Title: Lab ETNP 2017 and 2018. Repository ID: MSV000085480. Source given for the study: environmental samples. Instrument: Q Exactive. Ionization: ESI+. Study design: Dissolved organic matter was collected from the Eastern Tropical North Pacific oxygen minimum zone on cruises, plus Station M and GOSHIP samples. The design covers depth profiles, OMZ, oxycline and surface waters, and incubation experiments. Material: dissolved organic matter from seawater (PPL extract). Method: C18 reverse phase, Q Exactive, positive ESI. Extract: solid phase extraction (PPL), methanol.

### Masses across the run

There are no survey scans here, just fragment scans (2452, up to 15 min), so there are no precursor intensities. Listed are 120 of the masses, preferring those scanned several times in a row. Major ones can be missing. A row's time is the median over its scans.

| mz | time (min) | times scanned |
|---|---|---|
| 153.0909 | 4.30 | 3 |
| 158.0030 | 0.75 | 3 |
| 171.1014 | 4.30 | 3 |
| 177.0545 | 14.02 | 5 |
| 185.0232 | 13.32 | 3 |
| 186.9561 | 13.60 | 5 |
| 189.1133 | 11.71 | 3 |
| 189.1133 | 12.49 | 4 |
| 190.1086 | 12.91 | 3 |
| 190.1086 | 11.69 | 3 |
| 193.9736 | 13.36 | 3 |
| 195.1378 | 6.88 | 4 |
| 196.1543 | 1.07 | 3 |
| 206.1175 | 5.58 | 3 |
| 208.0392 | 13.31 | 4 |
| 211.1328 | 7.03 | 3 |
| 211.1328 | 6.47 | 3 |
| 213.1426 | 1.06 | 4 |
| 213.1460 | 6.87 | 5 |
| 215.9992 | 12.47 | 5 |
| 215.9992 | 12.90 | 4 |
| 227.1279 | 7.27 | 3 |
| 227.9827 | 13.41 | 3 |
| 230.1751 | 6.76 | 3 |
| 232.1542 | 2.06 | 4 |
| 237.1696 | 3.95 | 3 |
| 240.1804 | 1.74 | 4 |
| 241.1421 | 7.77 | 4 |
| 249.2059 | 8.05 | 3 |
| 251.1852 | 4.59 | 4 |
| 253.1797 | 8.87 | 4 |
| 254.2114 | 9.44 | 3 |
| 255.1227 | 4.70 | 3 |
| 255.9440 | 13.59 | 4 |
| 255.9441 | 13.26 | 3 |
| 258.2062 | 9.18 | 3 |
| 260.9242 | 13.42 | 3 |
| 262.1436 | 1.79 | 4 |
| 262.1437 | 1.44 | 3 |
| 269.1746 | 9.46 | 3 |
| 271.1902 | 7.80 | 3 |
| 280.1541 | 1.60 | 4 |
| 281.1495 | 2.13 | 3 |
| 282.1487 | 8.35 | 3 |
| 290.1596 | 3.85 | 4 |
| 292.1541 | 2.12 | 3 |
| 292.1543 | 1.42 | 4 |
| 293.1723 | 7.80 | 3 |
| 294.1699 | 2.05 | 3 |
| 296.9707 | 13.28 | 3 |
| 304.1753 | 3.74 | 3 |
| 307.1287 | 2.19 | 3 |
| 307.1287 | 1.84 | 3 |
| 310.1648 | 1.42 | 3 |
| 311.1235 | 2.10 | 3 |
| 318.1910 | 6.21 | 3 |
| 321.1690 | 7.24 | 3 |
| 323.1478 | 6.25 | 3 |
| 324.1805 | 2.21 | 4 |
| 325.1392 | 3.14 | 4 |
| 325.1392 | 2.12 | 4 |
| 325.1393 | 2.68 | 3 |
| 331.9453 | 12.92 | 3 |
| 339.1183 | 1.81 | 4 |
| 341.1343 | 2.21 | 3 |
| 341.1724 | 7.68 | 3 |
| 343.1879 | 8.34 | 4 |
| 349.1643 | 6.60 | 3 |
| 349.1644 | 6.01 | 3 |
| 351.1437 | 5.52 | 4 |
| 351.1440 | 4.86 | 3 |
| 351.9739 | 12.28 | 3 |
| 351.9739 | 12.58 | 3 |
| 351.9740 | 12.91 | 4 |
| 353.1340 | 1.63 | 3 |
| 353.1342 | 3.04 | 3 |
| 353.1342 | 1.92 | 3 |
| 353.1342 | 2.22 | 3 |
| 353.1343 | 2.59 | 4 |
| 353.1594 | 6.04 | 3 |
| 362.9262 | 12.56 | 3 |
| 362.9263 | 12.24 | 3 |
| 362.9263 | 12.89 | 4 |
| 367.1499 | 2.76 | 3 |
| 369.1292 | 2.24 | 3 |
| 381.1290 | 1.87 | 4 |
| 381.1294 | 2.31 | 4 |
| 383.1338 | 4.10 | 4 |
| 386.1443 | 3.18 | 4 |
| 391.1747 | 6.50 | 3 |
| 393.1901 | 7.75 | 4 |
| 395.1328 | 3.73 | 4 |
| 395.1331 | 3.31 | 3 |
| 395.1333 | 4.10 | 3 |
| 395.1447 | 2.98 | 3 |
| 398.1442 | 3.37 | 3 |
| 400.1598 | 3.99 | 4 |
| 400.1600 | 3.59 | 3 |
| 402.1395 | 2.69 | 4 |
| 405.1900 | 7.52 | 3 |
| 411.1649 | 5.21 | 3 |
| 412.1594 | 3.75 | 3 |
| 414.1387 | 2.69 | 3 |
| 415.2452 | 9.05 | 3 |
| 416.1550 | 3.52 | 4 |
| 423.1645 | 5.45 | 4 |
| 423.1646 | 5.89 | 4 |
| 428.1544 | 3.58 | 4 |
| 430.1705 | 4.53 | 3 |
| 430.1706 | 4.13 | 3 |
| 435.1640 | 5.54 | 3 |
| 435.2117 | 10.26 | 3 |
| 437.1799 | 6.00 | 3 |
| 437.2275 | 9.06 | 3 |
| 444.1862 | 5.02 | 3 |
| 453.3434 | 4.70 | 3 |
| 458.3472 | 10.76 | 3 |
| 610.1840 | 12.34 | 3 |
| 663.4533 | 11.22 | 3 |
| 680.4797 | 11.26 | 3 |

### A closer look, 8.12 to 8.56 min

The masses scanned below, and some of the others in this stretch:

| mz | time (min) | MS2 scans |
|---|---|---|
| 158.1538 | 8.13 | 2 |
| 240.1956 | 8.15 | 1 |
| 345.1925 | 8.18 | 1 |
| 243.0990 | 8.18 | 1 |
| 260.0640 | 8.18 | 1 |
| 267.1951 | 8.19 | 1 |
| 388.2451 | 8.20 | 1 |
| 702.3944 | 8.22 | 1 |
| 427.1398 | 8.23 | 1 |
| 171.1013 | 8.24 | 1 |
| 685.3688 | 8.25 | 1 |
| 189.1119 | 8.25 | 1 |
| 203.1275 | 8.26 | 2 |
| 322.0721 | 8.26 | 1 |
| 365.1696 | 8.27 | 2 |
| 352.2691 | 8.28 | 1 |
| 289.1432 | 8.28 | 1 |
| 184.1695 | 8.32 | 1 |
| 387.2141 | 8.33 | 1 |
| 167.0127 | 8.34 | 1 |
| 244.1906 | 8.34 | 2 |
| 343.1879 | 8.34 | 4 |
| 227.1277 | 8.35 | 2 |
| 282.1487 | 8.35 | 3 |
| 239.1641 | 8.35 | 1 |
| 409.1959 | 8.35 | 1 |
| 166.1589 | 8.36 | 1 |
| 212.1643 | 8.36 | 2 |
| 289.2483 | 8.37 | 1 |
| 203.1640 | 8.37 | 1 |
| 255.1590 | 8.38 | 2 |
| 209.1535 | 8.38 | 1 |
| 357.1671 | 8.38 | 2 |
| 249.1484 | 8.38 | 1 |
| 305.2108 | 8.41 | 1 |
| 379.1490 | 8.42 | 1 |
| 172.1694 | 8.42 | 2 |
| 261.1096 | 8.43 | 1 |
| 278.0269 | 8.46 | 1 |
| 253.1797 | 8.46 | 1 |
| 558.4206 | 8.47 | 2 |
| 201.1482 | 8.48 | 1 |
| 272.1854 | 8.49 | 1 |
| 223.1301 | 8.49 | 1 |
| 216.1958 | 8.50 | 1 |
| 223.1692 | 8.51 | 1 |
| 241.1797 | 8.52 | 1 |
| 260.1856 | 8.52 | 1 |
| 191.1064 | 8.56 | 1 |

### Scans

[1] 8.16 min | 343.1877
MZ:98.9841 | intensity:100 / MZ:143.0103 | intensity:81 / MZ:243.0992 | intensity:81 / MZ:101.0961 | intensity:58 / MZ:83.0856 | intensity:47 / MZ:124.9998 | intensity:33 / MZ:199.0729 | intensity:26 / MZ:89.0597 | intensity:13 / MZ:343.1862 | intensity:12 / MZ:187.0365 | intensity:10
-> [M+H]+ of C14H31O7P; best candidate, uncertain: bis(2-butoxyethyl) 2-hydroxyethyl phosphate, CCCCOCCOP(=O)(OCCO)OCCOCCCC. Confidence 0.63. Likely class: Organic phosphoric acids and derivatives.
Peak assignments:
343.1862 C14H32O7P+ (precursor)
243.0992 C8H20O6P+
199.0729 C6H16O5P+
187.0365 C4H12O6P+
143.0103 C2H8O5P+
124.9998 C2H6O4P+
101.0961 C6H13O+
98.9841 H4O4P+
89.0597 C4H9O2+
83.0856 C6H11+
Candidates for C14H31O7P [M+H]+, with the chance of each:
bis(2-butoxyethyl) 2-hydroxyethyl phosphate, CCCCOCCOP(=O)(OCCO)OCCOCCCC (0.63)
CCCCOCCOCCOP(=O)(O)OCCOCCCC (in silico) (0.05)
something else (0.32)

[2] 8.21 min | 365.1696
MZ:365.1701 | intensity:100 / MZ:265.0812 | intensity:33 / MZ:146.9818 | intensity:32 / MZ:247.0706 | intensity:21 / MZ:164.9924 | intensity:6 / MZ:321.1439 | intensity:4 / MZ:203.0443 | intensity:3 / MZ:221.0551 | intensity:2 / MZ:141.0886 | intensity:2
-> Comes out with scan 1, and together they fit one molecule, C14H31O7P, as [M+H]+ there and [M+Na]+ here. [M+Na]+ of C14H31O7P, probably bis(2-butoxyethyl) 2-hydroxyethyl phosphate, CCCCOCCOP(=O)(OCCO)OCCOCCCC. Confidence 0.74. Likely class: Organic phosphoric acids and derivatives.
Peak assignments:
365.1701 C14H31NaO7P+ (precursor)
321.1439 C12H27NaO6P+ (loss of C2H4O)
265.0812 C8H19NaO6P+
247.0706 C8H17NaO5P+
221.0551 C6H15NaO5P+
203.0443 C6H13NaO4P+
164.9924 C2H7NaO5P+
146.9818 C2H5NaO4P+
141.0886 C6H14NaO2+
Candidates for C14H31O7P [M+Na]+, with the chance of each:
bis(2-butoxyethyl) 2-hydroxyethyl phosphate, CCCCOCCOP(=O)(OCCO)OCCOCCCC (0.74)
something else (0.26)

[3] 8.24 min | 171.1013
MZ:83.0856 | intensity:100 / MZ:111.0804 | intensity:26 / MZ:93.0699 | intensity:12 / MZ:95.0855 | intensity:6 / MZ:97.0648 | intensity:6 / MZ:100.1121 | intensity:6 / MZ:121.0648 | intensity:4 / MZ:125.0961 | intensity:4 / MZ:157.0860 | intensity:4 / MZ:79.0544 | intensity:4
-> Composition C9H15O3+; not identified further. Confidence 1.00.
Peak assignments:
157.0860 C8H13O3+ (loss of CH2)
125.0961 C8H13O+ (loss of CH2O2)
121.0648 C8H9O+
111.0804 C7H11O+ (loss of C2H4O2)
97.0648 C6H9O+ (loss of C3H6O2)
95.0855 C7H11+ (loss of C2H4O3)
93.0699 C7H9+ (loss of C2H6O3)
83.0856 C6H11+ (loss of C3H4O3)
79.0544 C6H7+ (loss of C3H8O3)

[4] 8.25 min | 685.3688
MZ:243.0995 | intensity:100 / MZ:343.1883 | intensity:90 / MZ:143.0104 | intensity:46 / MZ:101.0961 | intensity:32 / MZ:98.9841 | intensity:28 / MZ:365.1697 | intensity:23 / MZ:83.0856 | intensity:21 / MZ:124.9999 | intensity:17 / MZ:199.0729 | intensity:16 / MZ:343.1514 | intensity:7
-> Elutes with scan 2, and together they fit one molecule, C14H31O7P, as [M+Na]+ there and [2M+H]+ here. That would make the ion C28H63O14P2+.
Peak assignments:
343.1883 C14H32O7P+
343.1514 C13H28O8P+
243.0995 C8H20O6P+
199.0729 C6H16O5P+
143.0104 C2H8O5P+
124.9999 C2H6O4P+
101.0961 C6H13O+
98.9841 H4O4P+
83.0856 C6H11+

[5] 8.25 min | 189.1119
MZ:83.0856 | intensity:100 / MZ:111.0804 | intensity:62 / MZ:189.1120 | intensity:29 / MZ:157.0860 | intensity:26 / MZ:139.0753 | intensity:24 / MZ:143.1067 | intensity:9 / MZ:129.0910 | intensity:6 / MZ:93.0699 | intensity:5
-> Composition C9H17O4+; not identified further. Confidence 1.00.
Peak assignments:
189.1120 C9H17O4+ (precursor)
157.0860 C8H13O3+ (loss of CH4O)
143.1067 C8H15O2+ (loss of CH2O2)
139.0753 C8H11O2+
129.0910 C7H13O2+ (loss of C2H4O2)
111.0804 C7H11O+ (loss of C2H6O3)
93.0699 C7H9+
83.0856 C6H11+

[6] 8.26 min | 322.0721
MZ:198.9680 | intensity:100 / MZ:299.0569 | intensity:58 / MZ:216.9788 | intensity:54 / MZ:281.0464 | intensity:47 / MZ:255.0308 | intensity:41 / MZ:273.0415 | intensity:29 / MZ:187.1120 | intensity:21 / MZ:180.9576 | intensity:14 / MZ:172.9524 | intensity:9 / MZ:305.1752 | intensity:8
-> Not annotated.

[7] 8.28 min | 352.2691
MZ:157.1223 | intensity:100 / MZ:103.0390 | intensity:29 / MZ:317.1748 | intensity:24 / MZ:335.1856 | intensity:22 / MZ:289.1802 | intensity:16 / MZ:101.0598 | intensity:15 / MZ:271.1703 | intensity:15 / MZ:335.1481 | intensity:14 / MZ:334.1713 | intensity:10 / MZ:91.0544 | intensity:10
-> Tentative composition C17H38NO6+. Confidence 0.54.
Peak assignments:
157.1223 C9H17O2+
103.0390 C4H7O3+
101.0598 C5H9O2+
91.0544 C7H7+

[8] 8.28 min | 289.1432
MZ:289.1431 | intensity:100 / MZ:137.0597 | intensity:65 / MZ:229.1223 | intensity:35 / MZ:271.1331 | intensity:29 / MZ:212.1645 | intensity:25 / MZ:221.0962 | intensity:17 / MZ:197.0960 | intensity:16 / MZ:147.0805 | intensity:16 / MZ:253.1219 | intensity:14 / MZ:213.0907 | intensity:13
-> Tentative composition C17H21O4+. Confidence 0.81.
Peak assignments:
289.1431 C17H21O4+ (precursor)
271.1331 C17H19O3+ (loss of H2O)
253.1219 C17H17O2+ (loss of 2 H2O)
229.1223 C15H17O2+ (loss of C2H4O2)
221.0962 C16H13O+
213.0907 C14H13O2+ (loss of C3H8O2)
197.0960 C14H13O+ (loss of C3H8O3)
147.0805 C10H11O+
137.0597 C8H9O2+

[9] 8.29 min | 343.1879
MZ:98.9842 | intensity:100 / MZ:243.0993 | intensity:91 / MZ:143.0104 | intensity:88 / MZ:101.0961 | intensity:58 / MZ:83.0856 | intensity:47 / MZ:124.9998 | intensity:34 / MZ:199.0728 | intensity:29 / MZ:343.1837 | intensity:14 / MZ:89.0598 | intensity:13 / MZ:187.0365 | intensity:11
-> Appears at about the same time as scan 2, and the two masses fit one molecule, C14H31O7P, as [M+Na]+ there and [M+H]+ here. [M+H]+ of C14H31O7P; best candidate, uncertain: bis(2-butoxyethyl) 2-hydroxyethyl phosphate, CCCCOCCOP(=O)(OCCO)OCCOCCCC. Confidence 0.63. Likely class: Organic phosphoric acids and derivatives.
Peak assignments:
243.0993 C8H20O6P+
199.0728 C6H16O5P+
187.0365 C4H12O6P+
143.0104 C2H8O5P+
124.9998 C2H6O4P+
101.0961 C6H13O+
98.9842 H4O4P+
89.0598 C4H9O2+
83.0856 C6H11+
Candidates for C14H31O7P [M+H]+, with the chance of each:
bis(2-butoxyethyl) 2-hydroxyethyl phosphate, CCCCOCCOP(=O)(OCCO)OCCOCCCC (0.63)
CCCCOCCOCCOP(=O)(O)OCCOCCCC (in silico) (0.05)
something else (0.32)

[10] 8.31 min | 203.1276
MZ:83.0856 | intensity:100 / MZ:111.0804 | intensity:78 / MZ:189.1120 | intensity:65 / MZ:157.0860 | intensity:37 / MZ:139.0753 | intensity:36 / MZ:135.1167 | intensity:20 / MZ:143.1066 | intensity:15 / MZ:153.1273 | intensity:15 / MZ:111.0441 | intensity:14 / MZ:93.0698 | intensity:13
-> Ion C10H19O4+, likely [M+H]+ of C10H18O4; structure open. Confidence 0.96. Likely class: Fatty Acyls.
Peak assignments:
189.1120 C9H17O4+ (loss of CH2)
157.0860 C8H13O3+ (loss of C2H6O)
143.1066 C8H15O2+ (loss of C2H4O2)
139.0753 C8H11O2+
111.0804 C7H11O+ (loss of C3H8O3)
111.0441 C6H7O2+
93.0698 C7H9+
83.0856 C6H11+
Candidates for C10H18O4 [M+H]+, with the chance of each:
8-ethoxy-8-oxooctanoic acid, CCOC(=O)CCCCCCC(=O)O (0.18)
Dimethyl suberate, COC(=O)CCCCCCC(=O)OC (0.13)
Sebacic acid, O=C(O)CCCCCCCCC(=O)O (0.09)
COC(=O)CCCCCCCC(=O)O (0.08)
something else (0.52)

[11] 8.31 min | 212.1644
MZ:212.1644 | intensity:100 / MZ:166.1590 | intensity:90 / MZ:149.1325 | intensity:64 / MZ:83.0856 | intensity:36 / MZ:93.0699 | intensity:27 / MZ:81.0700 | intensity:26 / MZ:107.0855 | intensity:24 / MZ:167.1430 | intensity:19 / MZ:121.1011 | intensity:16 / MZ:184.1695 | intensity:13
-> Composition C12H22NO2+; not identified further. Confidence 1.00.
Peak assignments:
212.1644 C12H22NO2+ (precursor)
184.1695 C11H22NO+ (loss of CO)
167.1430 C11H19O+ (loss of CH3NO)
166.1590 C11H20N+ (loss of CH2O2)
149.1325 C11H17+ (loss of CH5NO2)
121.1011 C9H13+ (loss of C3H9NO2)
107.0855 C8H11+
93.0699 C7H9+
83.0856 C6H11+
81.0700 C6H9+

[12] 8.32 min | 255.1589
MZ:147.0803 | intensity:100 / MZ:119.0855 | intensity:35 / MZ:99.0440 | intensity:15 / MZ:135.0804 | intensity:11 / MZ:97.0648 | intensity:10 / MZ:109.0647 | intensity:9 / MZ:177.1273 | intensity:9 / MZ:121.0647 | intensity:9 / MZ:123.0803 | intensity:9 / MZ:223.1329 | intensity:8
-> Tentative composition C14H23O4+. Much of the strong signal is not assigned to this ion.

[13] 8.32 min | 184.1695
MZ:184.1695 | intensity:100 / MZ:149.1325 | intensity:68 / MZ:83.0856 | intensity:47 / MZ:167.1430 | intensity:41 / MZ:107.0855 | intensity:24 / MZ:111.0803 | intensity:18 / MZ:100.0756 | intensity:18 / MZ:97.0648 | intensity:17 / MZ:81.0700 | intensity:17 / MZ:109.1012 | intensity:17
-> Composition C11H22NO+; not identified further. Confidence 1.00.
Peak assignments:
184.1695 C11H22NO+ (precursor)
167.1430 C11H19O+ (loss of NH3)
149.1325 C11H17+ (loss of H2O + NH3)
111.0803 C7H11O+ (loss of C4H11N)
109.1012 C8H13+ (loss of C3H9NO)
107.0855 C8H11+
100.0756 C5H10NO+ (loss of C6H12)
97.0648 C6H9O+ (loss of C5H13N)
83.0856 C6H11+
81.0700 C6H9+
Candidates for C11H23NO2 [M+H-H2O]+, with the chance of each:
3-hydroxyundecanamide, CCCCCCCCC(O)CC(N)=O (0.05)
something else (0.95)

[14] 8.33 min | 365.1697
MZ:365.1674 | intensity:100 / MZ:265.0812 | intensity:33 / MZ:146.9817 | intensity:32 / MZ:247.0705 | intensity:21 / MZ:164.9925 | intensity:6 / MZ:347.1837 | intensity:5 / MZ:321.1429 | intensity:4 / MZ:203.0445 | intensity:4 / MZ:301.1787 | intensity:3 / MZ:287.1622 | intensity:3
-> Appears at about the same time as scan 1, and together they fit one molecule, C14H31O7P, as [M+H]+ there and [M+Na]+ here. From this scan alone: Ranked ion formulas (unconfirmed): C14H31NaO7P+, score 0.21.

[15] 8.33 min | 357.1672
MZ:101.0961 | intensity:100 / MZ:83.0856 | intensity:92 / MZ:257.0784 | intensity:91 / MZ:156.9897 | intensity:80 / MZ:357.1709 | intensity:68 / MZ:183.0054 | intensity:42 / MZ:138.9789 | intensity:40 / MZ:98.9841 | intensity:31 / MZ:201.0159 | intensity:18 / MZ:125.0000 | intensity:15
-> Ranked ion formulas (unconfirmed): C14H30O8P+, score 0.75; C19H26NaO5+, score 0.17. If right, neutral C14H29O8P, [M+H]+. If C14H30O8P+: peaks explained: 257.0784 C8H18O7P+, 201.0159 C4H10O7P+, 183.0054 C4H8O6P+, 156.9897 C2H6O6P+, 138.9789 C2H4O5P+, 125.0000 C2H6O4P+, 101.0961 C6H13O+, 98.9841 H4O4P+, 83.0856 C6H11+.

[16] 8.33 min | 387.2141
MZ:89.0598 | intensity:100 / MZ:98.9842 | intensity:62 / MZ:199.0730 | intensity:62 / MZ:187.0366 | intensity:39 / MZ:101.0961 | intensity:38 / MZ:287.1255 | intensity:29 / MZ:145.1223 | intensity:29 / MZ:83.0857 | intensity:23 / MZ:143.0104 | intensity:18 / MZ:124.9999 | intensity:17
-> Ion C16H36O8P+, likely [M+H]+ of C16H35O8P; structure open. Confidence 0.82. Likely class: Organic phosphoric acids and derivatives.
Peak assignments:
287.1255 C10H24O7P+
199.0730 C6H16O5P+
187.0366 C4H12O6P+
145.1223 C8H17O2+
143.0104 C2H8O5P+
124.9999 C2H6O4P+
101.0961 C6H13O+
98.9842 H4O4P+
89.0598 C4H9O2+
83.0857 C6H11+
Candidates for C16H35O8P [M+H]+, with the chance of each:
CCCCOCCOP(=O)(OCCOCCO)OCCOCCCC (in silico) (0.21)
something else (0.79)

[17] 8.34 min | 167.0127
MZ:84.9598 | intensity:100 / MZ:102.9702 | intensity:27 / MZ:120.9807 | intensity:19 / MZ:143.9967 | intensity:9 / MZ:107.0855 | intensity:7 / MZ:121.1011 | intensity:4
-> Likely inorganic or metal-containing ion. Confidence 0.80.

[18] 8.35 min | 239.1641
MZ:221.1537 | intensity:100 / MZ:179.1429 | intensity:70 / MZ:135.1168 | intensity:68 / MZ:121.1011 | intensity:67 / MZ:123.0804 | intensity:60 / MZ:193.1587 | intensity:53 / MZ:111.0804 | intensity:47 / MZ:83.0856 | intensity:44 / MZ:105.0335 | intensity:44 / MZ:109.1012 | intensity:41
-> Ion C14H23O3+, likely [M+H]+ of C14H22O3; structure open. Confidence 0.83.
Peak assignments:
221.1537 C14H21O2+ (loss of H2O)
193.1587 C13H21O+ (loss of CH2O2)
179.1429 C12H19O+ (loss of C2H4O2)
135.1168 C10H15+
123.0804 C8H11O+
121.1011 C9H13+
111.0804 C7H11O+
109.1012 C8H13+
105.0335 C7H5O+
83.0856 C6H11+

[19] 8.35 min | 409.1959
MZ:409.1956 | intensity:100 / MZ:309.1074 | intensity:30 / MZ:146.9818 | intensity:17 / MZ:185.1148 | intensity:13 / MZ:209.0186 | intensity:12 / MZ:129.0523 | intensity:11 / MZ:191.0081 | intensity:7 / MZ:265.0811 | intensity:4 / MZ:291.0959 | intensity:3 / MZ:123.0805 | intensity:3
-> Appears at about the same time as scan 16, and the two masses fit one molecule, C16H35O8P, as [M+H]+ there and [M+Na]+ here. That would make the ion C16H35NaO8P+.
Peak assignments:
409.1956 C16H35NaO8P+ (precursor)
309.1074 C10H23NaO7P+
291.0959 C10H21NaO6P+
265.0811 C8H19NaO6P+
209.0186 C4H11NaO6P+
191.0081 C4H9NaO5P+
185.1148 C8H18NaO3+
146.9818 C2H5NaO4P+
129.0523 C4H10NaO3+
123.0805 C8H11O+
Candidates for C16H35O8P [M+Na]+, with the chance of each:
CCCCOCCOP(=O)(OCCOCCO)OCCOCCCC (in silico) (0.14)
bis[2-(2-butoxyethoxy)ethyl] hydrogen phosphate, CCCCOCCOCCOP(=O)(O)OCCOCCOCCCC (0.03)
something else (0.83)

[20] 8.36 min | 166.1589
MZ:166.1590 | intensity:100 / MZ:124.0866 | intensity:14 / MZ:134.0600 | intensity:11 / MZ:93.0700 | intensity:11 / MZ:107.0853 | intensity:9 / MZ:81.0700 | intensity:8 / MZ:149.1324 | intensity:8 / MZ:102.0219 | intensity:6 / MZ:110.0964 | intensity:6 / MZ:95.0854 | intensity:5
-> Composition C11H20N+; not identified further. May be an in-source fragment. Confidence 0.99.
Peak assignments:
166.1590 C11H20N+ (precursor)
149.1324 C11H17+ (loss of NH3)
110.0964 C7H12N+ (loss of C4H8)
107.0853 C8H11+ (loss of C3H9N)
95.0854 C7H11+ (loss of C4H9N)
93.0700 C7H9+ (loss of C4H11N)
81.0700 C6H9+ (loss of C5H11N)

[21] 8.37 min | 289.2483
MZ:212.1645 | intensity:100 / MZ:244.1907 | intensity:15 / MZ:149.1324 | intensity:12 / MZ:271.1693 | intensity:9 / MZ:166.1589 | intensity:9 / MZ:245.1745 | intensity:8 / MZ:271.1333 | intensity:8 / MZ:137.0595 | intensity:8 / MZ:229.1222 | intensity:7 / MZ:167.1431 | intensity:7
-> Tentative composition C15H33N2O3+. Confidence 0.76.
Peak assignments:
244.1907 C13H26NO3+ (loss of C2H7N)
212.1645 C12H22NO2+
149.1324 C11H17+
137.0595 C8H9O2+

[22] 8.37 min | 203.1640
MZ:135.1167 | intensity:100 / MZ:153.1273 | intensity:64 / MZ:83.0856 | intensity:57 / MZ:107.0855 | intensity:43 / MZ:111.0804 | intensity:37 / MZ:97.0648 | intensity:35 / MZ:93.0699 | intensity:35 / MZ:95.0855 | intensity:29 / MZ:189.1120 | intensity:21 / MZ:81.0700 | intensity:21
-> Level 3: related to the [M+H]+ ion of 10-Hydroxydecanoic acid, O=C(O)CCCCCCCCCO, with +CH2 (+14.0157 Da). (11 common, 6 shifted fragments) That gives C11H22O3 ([M+H]+). Suggests one more CH2 (methylated form or homolog). Treat the relationship as a lead only.
Peak assignments:
153.1273 C10H17O+
135.1167 C10H15+
111.0804 C7H11O+
107.0855 C8H11+
97.0648 C6H9O+
95.0855 C7H11+
93.0699 C7H9+
83.0856 C6H11+
81.0700 C6H9+

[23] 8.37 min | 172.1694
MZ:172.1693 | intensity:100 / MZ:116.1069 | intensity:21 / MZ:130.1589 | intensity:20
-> Ion C10H22NO+, likely [M+H]+ of C10H21NO; structure open. Confidence 0.99. Likely class: Carboxylic acids and derivatives.
Peak assignments:
172.1693 C10H22NO+ (precursor)
130.1589 C8H20N+ (loss of C2H2O)
116.1069 C6H14NO+ (loss of C4H8)
Candidates for C10H21NO [M+H]+, with the chance of each:
N,N-Dibutylacetamide, CCCCN(CCCC)C(C)=O (0.39)
something else (0.61)

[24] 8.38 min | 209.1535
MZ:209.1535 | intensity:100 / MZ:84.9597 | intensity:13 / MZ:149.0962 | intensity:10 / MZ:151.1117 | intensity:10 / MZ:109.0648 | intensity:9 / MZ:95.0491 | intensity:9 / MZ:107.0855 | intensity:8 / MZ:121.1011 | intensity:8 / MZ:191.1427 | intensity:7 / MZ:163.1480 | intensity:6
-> Composition C13H21O2+; not identified further. Confidence 1.00.
Peak assignments:
209.1535 C13H21O2+ (precursor)
191.1427 C13H19O+ (loss of H2O)
163.1480 C12H19+ (loss of CH2O2)
151.1117 C10H15O+ (loss of C3H6O)
149.0962 C10H13O+ (loss of C3H8O)
121.1011 C9H13+ (loss of C4H8O2)
109.0648 C7H9O+
107.0855 C8H11+
95.0491 C6H7O+

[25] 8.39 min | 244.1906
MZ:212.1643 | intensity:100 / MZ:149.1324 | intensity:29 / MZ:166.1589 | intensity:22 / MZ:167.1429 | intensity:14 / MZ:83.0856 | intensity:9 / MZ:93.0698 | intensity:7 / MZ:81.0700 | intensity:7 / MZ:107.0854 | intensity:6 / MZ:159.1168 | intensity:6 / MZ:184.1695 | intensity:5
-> Ion C13H26NO3+, likely [M+H]+ of C13H25NO3; structure open. Confidence 1.00. Likely class: Fatty Acyls.
Peak assignments:
212.1643 C12H22NO2+ (loss of CH4O)
184.1695 C11H22NO+ (loss of C2H4O2)
167.1429 C11H19O+ (loss of C2H7NO2)
166.1589 C11H20N+ (loss of C2H6O3)
159.1168 C12H15+
149.1324 C11H17+
107.0854 C8H11+
93.0698 C7H9+
83.0856 C6H11+
81.0700 C6H9+

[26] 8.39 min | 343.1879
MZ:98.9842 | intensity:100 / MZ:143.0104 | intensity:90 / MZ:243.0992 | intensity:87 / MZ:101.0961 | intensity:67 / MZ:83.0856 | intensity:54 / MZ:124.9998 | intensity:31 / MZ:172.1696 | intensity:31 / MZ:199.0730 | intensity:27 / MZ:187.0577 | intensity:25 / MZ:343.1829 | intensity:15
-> Elutes with scan 2, and the two masses fit one molecule, C14H31O7P, as [M+Na]+ there and [M+H]+ here. [M+H]+ of C14H31O7P; best candidate, uncertain: bis(2-butoxyethyl) 2-hydroxyethyl phosphate, CCCCOCCOP(=O)(OCCO)OCCOCCCC. Confidence 0.62. Likely class: Organic phosphoric acids and derivatives.
Peak assignments:
243.0992 C8H20O6P+
199.0730 C6H16O5P+
143.0104 C2H8O5P+
124.9998 C2H6O4P+
101.0961 C6H13O+
98.9842 H4O4P+
83.0856 C6H11+
Candidates for C14H31O7P [M+H]+, with the chance of each:
bis(2-butoxyethyl) 2-hydroxyethyl phosphate, CCCCOCCOP(=O)(OCCO)OCCOCCCC (0.62)
CCCCOCCOCCOP(=O)(O)OCCOCCCC (in silico) (0.05)
something else (0.33)

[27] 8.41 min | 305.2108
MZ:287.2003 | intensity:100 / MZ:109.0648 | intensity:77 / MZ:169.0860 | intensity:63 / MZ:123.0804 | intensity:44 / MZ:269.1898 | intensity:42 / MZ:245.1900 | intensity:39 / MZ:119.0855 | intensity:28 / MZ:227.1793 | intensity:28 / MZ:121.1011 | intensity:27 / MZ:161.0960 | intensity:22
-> Ion C19H29O3+, likely [M+H]+ of C19H28O3; structure open. Confidence 0.84.
Peak assignments:
287.2003 C19H27O2+ (loss of H2O)
269.1898 C19H25O+ (loss of 2 H2O)
245.1900 C17H25O+ (loss of C2H4O2)
227.1793 C17H23+ (loss of C2H6O3)
169.0860 C9H13O3+
161.0960 C11H13O+
123.0804 C8H11O+
121.1011 C9H13+
119.0855 C9H11+
109.0648 C7H9O+
Candidates for C19H28O3 [M+H]+, with the chance of each:
11-Ketoandrosterone, CC12CC(=O)C3C(CCC4CC(O)CCC43C)C1CCC2=O (0.12)
something else (0.88)

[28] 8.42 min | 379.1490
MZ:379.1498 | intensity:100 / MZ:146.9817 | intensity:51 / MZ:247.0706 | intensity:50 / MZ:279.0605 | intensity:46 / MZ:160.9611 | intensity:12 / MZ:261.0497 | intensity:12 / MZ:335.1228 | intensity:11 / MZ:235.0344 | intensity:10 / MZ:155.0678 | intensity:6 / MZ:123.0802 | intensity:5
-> Ion C14H29NaO8P+, likely [M+Na]+ of C14H29O8P; structure open. Confidence 0.85.
Peak assignments:
379.1498 C14H29NaO8P+ (precursor)
335.1228 C12H25NaO7P+ (loss of C2H4O)
279.0605 C8H17NaO7P+
261.0497 C8H15NaO6P+
247.0706 C8H17NaO5P+
235.0344 C6H13NaO6P+
160.9611 C2H3NaO5P+
155.0678 C6H12NaO3+
146.9817 C2H5NaO4P+
123.0802 C8H11O+

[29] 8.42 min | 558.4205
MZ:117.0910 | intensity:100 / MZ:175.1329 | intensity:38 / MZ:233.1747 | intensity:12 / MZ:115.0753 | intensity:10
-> [M+NH4]+ of C27H56O10; best candidate, uncertain: PPG (9), CC(O)COC(C)COC(C)COC(C)COC(C)COC(C)COC(C)COC(C)COC(C)CO. Confidence 0.67. Likely class: Organooxygen compounds.
Peak assignments:
233.1747 C12H25O4+
175.1329 C9H19O3+
117.0910 C6H13O2+
115.0753 C6H11O2+
Candidates for C27H56O10 [M+NH4]+, with the chance of each:
PPG (9), CC(O)COC(C)COC(C)COC(C)COC(C)COC(C)COC(C)COC(C)COC(C)CO (0.67)
something else (0.33)

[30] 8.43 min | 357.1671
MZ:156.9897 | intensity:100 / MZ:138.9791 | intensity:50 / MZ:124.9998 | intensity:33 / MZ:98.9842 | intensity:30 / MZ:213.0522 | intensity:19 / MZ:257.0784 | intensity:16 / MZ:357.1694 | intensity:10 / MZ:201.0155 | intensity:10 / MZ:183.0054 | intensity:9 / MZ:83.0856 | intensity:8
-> Comes out with scan 28, and the two masses fit one molecule, C14H29O8P, as [M+Na]+ there and [M+H]+ here. So this ion is probably C14H30O8P+.
Peak assignments:
357.1694 C14H30O8P+ (precursor)
257.0784 C8H18O7P+
213.0522 C6H14O6P+
201.0155 C4H10O7P+
183.0054 C4H8O6P+
156.9897 C2H6O6P+
138.9791 C2H4O5P+
124.9998 C2H6O4P+
98.9842 H4O4P+
83.0856 C6H11+

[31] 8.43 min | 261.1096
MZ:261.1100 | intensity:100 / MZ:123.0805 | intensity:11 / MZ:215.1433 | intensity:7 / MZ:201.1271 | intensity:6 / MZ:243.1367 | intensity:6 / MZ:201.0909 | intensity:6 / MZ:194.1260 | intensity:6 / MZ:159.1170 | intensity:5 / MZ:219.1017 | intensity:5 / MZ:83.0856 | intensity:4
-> Ion C13H18NaO4+, likely [M+Na]+ of C13H18O4; structure open. This scan alone may not settle the call. Confidence 0.83.
Peak assignments:
261.1100 C13H18NaO4+ (precursor)
219.1017 C13H15O3+
201.0909 C13H13O2+
159.1170 C12H15+
123.0805 C8H11O+
83.0856 C6H11+

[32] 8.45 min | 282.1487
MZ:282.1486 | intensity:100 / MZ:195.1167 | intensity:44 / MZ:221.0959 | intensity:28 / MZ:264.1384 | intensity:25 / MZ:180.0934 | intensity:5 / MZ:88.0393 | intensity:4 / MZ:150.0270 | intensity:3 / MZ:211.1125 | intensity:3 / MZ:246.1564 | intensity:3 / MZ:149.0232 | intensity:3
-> Ion C18H20NO2+, likely [M+H]+ of C18H19NO2; structure open. Confidence 0.84.
Peak assignments:
282.1486 C18H20NO2+ (precursor)
264.1384 C18H18NO+ (loss of H2O)
221.0959 C16H13O+ (loss of C2H7NO)
211.1125 C15H15O+ (loss of C3H5NO)
195.1167 C15H15+ (loss of C3H5NO2)
180.0934 C14H12+•
88.0393 C3H6NO2+

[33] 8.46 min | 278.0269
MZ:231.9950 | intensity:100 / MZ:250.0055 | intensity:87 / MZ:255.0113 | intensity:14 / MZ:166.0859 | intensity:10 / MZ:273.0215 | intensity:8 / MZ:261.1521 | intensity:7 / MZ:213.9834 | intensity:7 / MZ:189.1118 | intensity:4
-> Likely metal adduct ion. Confidence 0.59.

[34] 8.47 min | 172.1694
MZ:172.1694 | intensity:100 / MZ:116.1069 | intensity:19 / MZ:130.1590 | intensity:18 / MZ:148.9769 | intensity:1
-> Ion C10H22NO+, likely [M+H]+ of C10H21NO; structure open. Confidence 0.98. Likely class: Carboxylic acids and derivatives.
Peak assignments:
172.1694 C10H22NO+ (precursor)
130.1590 C8H20N+ (loss of C2H2O)
116.1069 C6H14NO+ (loss of C4H8)
Candidates for C10H21NO [M+H]+, with the chance of each:
N,N-Dibutylacetamide, CCCCN(CCCC)C(C)=O (0.17)
something else (0.83)

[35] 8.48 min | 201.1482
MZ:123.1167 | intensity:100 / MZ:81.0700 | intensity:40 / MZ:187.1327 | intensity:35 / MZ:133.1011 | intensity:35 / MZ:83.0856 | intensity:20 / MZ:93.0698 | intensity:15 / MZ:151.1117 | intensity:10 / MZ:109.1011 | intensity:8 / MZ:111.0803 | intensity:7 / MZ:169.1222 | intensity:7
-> Ion C11H21O3+, likely [M+H]+ of C11H20O3; structure open. Confidence 0.99. Likely class: Fatty Acyls.
Peak assignments:
187.1327 C10H19O3+ (loss of CH2)
169.1222 C10H17O2+ (loss of CH4O)
151.1117 C10H15O+
133.1011 C10H13+
123.1167 C9H15+ (loss of C2H6O3)
111.0803 C7H11O+ (loss of C4H10O2)
109.1011 C8H13+ (loss of C3H8O3)
93.0698 C7H9+
83.0856 C6H11+
81.0700 C6H9+
Candidates for C11H20O3 [M+H]+, with the chance of each:
Methyl 9-oxodecanoate, COC(=O)CCCCCCCC(C)=O (0.43)
methyl (2S,4S,6R)-2,4,6-trimethyl-7-oxoheptanoate, COC(=O)C(C)CC(C)CC(C)C=O (0.05)
something else (0.52)

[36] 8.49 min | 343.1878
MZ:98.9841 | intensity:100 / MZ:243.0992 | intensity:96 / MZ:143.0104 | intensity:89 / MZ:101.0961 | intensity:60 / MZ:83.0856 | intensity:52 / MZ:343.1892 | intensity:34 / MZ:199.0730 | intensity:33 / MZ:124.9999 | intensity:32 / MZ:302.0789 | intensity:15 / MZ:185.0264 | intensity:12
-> This mass peaks at the same time as that of scan 2, and the two masses fit one molecule, C14H31O7P, as [M+Na]+ there and [M+H]+ here. [M+H]+ of C14H31O7P; best candidate, uncertain: bis(2-butoxyethyl) 2-hydroxyethyl phosphate, CCCCOCCOP(=O)(OCCO)OCCOCCCC. Confidence 0.61. Likely class: Organic phosphoric acids and derivatives.
Peak assignments:
343.1892 C14H32O7P+ (precursor)
243.0992 C8H20O6P+
199.0730 C6H16O5P+
143.0104 C2H8O5P+
124.9999 C2H6O4P+
101.0961 C6H13O+
98.9841 H4O4P+
83.0856 C6H11+
Candidates for C14H31O7P [M+H]+, with the chance of each:
bis(2-butoxyethyl) 2-hydroxyethyl phosphate, CCCCOCCOP(=O)(OCCO)OCCOCCCC (0.61)
CCCCOCCOCCOP(=O)(O)OCCOCCCC (in silico) (0.05)
something else (0.34)

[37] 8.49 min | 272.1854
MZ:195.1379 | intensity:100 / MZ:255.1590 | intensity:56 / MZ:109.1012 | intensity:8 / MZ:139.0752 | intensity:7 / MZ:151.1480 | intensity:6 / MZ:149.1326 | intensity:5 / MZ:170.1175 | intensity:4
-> Composition C14H26NO4+; not identified further. Confidence 1.00.
Peak assignments:
255.1590 C14H23O4+ (loss of NH3)
195.1379 C12H19O2+ (loss of C2H7NO2)
170.1175 C9H16NO2+
151.1480 C11H19+
149.1326 C11H17+
139.0752 C8H11O2+
109.1012 C8H13+

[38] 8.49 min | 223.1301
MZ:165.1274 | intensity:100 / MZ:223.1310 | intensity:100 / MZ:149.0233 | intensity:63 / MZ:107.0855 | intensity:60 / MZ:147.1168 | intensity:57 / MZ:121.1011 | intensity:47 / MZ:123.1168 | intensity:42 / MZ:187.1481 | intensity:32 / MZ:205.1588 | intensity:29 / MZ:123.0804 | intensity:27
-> Appears at about the same time as scan 35, and the two masses fit one molecule, C11H20O3, as [M+H]+ there and [M+Na]+ here. So this ion is probably C11H20NaO3+.
Peak assignments:
223.1310 C11H20NaO3+ (precursor)
165.1274 C11H17O+
147.1168 C11H15+
123.1168 C9H15+
123.0804 C8H11O+
121.1011 C9H13+
107.0855 C8H11+

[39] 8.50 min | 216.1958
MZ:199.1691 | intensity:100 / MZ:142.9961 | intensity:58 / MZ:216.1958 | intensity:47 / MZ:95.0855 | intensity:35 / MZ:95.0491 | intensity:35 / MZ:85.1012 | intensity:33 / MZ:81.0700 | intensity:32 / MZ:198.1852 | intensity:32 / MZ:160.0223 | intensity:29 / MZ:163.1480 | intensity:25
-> Ion C12H26NO2+, likely [M+H]+ of C12H25NO2; structure open. Confidence 0.73.
Peak assignments:
216.1958 C12H26NO2+ (precursor)
199.1691 C12H23O2+ (loss of NH3)
198.1852 C12H24NO+ (loss of H2O)
163.1480 C12H19+ (loss of 2 H2O + NH3)
95.0855 C7H11+
95.0491 C6H7O+
85.1012 C6H13+
81.0700 C6H9+
Candidates for C12H25NO2 [M+H]+, with the chance of each:
NAE 10:0, CCCCCCCCCC(=O)NCCO (0.21)
2-aminoethyl decanoate, CCCCCCCCCC(=O)OCCN (0.07)
something else (0.72)

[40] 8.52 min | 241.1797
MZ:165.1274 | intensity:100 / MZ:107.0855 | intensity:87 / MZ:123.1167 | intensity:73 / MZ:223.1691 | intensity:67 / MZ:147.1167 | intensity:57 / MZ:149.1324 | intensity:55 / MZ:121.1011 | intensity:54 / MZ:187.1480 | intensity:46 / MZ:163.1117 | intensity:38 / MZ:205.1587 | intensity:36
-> Ion C14H25O3+, likely [M+H]+ of C14H24O3; structure open. Confidence 0.81.
Peak assignments:
223.1691 C14H23O2+ (loss of H2O)
205.1587 C14H21O+ (loss of 2 H2O)
187.1480 C14H19+ (loss of 3 H2O)
165.1274 C11H17O+ (loss of C3H8O2)
163.1117 C11H15O+
149.1324 C11H17+ (loss of C3H8O3)
147.1167 C11H15+
123.1167 C9H15+
121.1011 C9H13+
107.0855 C8H11+

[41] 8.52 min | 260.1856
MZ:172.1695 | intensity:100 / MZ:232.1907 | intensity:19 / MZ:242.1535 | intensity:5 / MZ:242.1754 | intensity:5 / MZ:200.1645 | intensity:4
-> Composition C13H26NO4+; not identified further. Confidence 0.99. Likely class: Carboxylic acids and derivatives.
Peak assignments:
242.1754 C13H24NO3+ (loss of H2O)
232.1907 C12H26NO3+ (loss of CO)
200.1645 C11H22NO2+ (loss of C2H4O2)
172.1695 C10H22NO+ (loss of C3H4O3)

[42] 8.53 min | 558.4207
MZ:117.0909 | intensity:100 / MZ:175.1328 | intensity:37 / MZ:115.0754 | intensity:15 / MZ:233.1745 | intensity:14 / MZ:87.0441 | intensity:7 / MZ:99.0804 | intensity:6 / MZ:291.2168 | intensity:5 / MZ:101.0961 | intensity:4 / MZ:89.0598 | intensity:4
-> [M+NH4]+ of C27H56O10; best candidate, uncertain: PPG (9), CC(O)COC(C)COC(C)COC(C)COC(C)COC(C)COC(C)COC(C)COC(C)CO. Confidence 0.67. Likely class: Organooxygen compounds.
Peak assignments:
291.2168 C15H31O5+
233.1745 C12H25O4+
175.1328 C9H19O3+
117.0909 C6H13O2+
115.0754 C6H11O2+
101.0961 C6H13O+
99.0804 C6H11O+
89.0598 C4H9O2+
87.0441 C4H7O2+
Candidates for C27H56O10 [M+NH4]+, with the chance of each:
PPG (9), CC(O)COC(C)COC(C)COC(C)COC(C)COC(C)COC(C)COC(C)COC(C)CO (0.67)
something else (0.33)

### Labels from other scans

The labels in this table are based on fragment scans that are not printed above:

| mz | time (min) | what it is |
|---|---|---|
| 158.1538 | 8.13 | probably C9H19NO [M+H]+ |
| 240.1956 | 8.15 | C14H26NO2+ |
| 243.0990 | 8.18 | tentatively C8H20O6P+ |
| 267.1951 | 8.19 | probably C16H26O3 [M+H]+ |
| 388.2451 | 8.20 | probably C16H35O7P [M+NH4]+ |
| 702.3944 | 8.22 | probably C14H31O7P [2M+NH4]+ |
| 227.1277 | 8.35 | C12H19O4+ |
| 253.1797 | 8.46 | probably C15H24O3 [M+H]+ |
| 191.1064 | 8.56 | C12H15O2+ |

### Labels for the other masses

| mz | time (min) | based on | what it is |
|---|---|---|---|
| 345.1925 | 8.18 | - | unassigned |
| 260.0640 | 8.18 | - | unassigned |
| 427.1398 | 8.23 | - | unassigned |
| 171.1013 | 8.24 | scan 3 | C9H15O3+ |
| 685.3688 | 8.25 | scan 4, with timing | probably [2M+H]+ of the molecule that gives 365.1696 (likely bis(2-butoxyethyl) 2-hydroxyethyl phosphate), usually a lab contaminant |
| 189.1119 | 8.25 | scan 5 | C9H17O4+ |
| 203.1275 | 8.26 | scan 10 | probably C10H18O4 [M+H]+ |
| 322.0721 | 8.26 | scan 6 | unassigned |
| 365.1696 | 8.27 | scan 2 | likely bis(2-butoxyethyl) 2-hydroxyethyl phosphate, C14H31O7P [M+Na]+, usually a lab contaminant |
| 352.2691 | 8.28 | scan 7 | tentatively C17H38NO6+ |
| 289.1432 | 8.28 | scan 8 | tentatively C17H21O4+ |
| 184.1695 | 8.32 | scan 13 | C11H22NO+ |
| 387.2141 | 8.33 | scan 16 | probably C16H35O8P [M+H]+ |
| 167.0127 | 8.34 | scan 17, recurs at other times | probably an inorganic or metal-containing ion (perhaps background, or a peak's tail) |
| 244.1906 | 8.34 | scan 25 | probably C13H25NO3 [M+H]+ |
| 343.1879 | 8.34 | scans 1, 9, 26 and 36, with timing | probably [M+H]+ of the molecule that gives 365.1696 (likely bis(2-butoxyethyl) 2-hydroxyethyl phosphate), usually a lab contaminant |
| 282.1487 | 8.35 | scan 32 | probably C18H19NO2 [M+H]+ |
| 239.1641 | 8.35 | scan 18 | probably C14H22O3 [M+H]+ |
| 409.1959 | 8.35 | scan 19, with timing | probably [M+Na]+ of the molecule that gives 387.2141 (C16H35O8P) |
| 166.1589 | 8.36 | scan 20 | C11H20N+ |
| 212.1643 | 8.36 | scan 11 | C12H22NO2+ |
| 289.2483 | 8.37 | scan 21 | tentatively C15H33N2O3+ |
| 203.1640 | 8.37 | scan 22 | probably C11H22O3 [M+H]+ |
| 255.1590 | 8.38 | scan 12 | tentatively C14H23O4+ (the spectrum may be mixed) |
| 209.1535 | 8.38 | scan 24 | C13H21O2+ |
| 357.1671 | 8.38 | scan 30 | probably C14H29O8P [M+H]+ |
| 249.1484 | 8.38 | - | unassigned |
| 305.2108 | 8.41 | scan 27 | probably C19H28O3 [M+H]+ |
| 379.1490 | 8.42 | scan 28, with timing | probably [M+Na]+ of the molecule that gives 357.1671 (C14H29O8P) |
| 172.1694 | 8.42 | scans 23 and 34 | probably C10H21NO [M+H]+ |
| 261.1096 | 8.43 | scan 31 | probably C13H18O4 [M+Na]+ |
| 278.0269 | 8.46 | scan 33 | probably a metal adduct ion |
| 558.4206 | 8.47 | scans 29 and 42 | tentatively PPG (9), C27H56O10 [M+NH4]+, usually a lab contaminant |
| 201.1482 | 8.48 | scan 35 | probably C11H20O3 [M+H]+ |
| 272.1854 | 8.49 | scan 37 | C14H26NO4+ |
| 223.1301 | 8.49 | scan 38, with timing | probably [M+Na]+ of the molecule that gives 201.1482 (C11H20O3) |
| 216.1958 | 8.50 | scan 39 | probably C12H25NO2 [M+H]+ |
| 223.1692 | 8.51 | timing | probably [M+H-H2O]+ of the molecule that gives 241.1797 (C14H24O3) |
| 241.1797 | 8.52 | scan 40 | probably C14H24O3 [M+H]+ |
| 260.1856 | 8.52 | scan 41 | C13H26NO4+ |

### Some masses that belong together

- At 8.27 min, 3 masses probably come from one molecule, likely bis(2-butoxyethyl) 2-hydroxyethyl phosphate (C14H31O7P), usually a lab contaminant: 365.1696 [M+Na]+, 343.1879 [M+H]+ and 685.3688 [2M+H]+.
- At 8.33 min, 2 masses probably come from one molecule, C16H35O8P: 387.2141 [M+H]+ and 409.1959 [M+Na]+.
- At 8.38 min, 2 masses probably come from one molecule, C14H29O8P: 357.1671 [M+H]+ and 379.1490 [M+Na]+.
- At 8.48 min, 2 masses probably come from one molecule, C11H20O3: 201.1482 [M+H]+ and 223.1301 [M+Na]+.
- At 8.52 min, 2 masses probably come from one molecule, C14H24O3: 241.1797 [M+H]+ and 223.1692 [M+H-H2O]+.